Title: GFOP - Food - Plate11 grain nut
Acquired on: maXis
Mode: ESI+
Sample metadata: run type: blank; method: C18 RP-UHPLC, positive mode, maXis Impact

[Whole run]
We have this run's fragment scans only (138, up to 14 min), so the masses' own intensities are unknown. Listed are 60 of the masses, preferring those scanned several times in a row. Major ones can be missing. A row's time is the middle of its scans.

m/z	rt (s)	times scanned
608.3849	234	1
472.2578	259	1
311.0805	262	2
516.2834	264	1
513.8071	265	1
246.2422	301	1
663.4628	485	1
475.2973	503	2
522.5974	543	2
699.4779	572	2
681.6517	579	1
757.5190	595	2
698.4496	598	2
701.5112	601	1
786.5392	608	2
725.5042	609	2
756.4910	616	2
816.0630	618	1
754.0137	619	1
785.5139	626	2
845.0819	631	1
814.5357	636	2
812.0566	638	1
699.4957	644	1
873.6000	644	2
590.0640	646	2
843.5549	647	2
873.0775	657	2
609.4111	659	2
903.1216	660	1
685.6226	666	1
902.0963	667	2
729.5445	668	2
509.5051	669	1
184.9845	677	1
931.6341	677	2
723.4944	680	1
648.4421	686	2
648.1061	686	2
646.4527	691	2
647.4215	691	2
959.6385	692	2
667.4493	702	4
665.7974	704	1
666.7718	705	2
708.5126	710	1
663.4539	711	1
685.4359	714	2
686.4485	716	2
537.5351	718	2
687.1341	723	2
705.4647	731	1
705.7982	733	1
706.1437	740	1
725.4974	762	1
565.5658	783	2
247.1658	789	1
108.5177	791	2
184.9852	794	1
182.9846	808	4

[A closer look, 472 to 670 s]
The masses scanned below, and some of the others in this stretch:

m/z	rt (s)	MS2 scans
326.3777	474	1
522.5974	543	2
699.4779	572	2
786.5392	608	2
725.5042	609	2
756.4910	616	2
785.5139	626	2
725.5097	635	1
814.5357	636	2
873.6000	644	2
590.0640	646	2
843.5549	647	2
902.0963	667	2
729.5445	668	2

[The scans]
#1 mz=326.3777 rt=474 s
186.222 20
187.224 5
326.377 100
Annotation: [M]+ of C22H48N: Didecyl-dimethylammonium, CCCCCCCCCC[N+](C)(C)CCCCCCCCCC, or an isomer much like it.
Peaks:
186.222 C12H28N+
326.377 C22H48N+ precursor

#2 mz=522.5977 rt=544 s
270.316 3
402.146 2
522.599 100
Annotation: Ion formula C36H76N+; adduct and structure open. Likely class: Organonitrogen compounds. This scan alone may not settle the call.
Peaks:
270.316 C18H40N+
522.599 C36H76N+ precursor

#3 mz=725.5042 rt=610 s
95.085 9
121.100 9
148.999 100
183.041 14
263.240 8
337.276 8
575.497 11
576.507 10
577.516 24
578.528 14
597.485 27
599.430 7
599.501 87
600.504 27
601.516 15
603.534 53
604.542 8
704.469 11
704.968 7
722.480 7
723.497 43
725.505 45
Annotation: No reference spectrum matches. No formula scored well. Small ions: 95.085 C7H11+.

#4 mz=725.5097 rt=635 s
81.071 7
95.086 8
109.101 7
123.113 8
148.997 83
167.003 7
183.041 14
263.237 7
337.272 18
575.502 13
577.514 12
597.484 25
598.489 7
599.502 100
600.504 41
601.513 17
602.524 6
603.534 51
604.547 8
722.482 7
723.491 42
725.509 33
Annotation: [M+H]+ of C41H73O8P; a weak lead is CCCCCC=CCC=CCCCCCCCC(=O)OCC(COP(=O)(O)OCC)OC(=O)CCCCCCCC=CCC=CCCCCC or something close to it. Likely class: Glycerophospholipids.
Peaks:
81.071 C6H9+
95.086 C7H11+
109.101 C8H13+
183.041 C5H12O5P+
263.237 C18H31O+
575.502 C37H67O4+
599.502 C39H67O4+
603.534 C39H71O4+
725.509 C41H74O8P+ precursor

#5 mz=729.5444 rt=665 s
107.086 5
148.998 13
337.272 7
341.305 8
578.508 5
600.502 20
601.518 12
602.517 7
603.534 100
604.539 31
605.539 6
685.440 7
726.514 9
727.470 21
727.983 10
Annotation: [M+H]+ of C41H77O8P; a weak lead is CCCCCC=CCC=CCCCCCCCC(=O)OC(COC(=O)CCCCCCCCCCCCCCCCC)COP(=O)(O)OCC or something close to it.
Peaks:
107.086 C8H11+
341.305 C21H41O3+
601.518 C39H69O4+
603.534 C39H71O4+

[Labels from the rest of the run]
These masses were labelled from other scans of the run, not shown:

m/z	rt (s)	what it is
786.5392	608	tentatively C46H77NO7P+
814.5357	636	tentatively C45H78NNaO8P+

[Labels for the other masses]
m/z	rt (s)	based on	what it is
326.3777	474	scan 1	Didecyl-dimethylammonium or an isomer, C22H48N [M]+, usually a lab contaminant
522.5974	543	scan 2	probably C36H76N+
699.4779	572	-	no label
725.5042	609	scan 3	no label
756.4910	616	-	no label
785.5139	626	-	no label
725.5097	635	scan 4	tentatively CCCCCC=CCC=CCCCCCCCC(=O)OCC(COP(=O)(O)OCC)OC(=O)CCCCCCCC=CCC=CCCCCC or an isomer, C41H73O8P [M+H]+
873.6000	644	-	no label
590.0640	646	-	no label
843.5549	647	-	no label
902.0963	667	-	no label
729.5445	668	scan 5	tentatively CCCCCC=CCC=CCCCCCCCC(=O)OC(COC(=O)CCCCCCCCCCCCCCCCC)COP(=O)(O)OCC or an isomer, C41H77O8P [M+H]+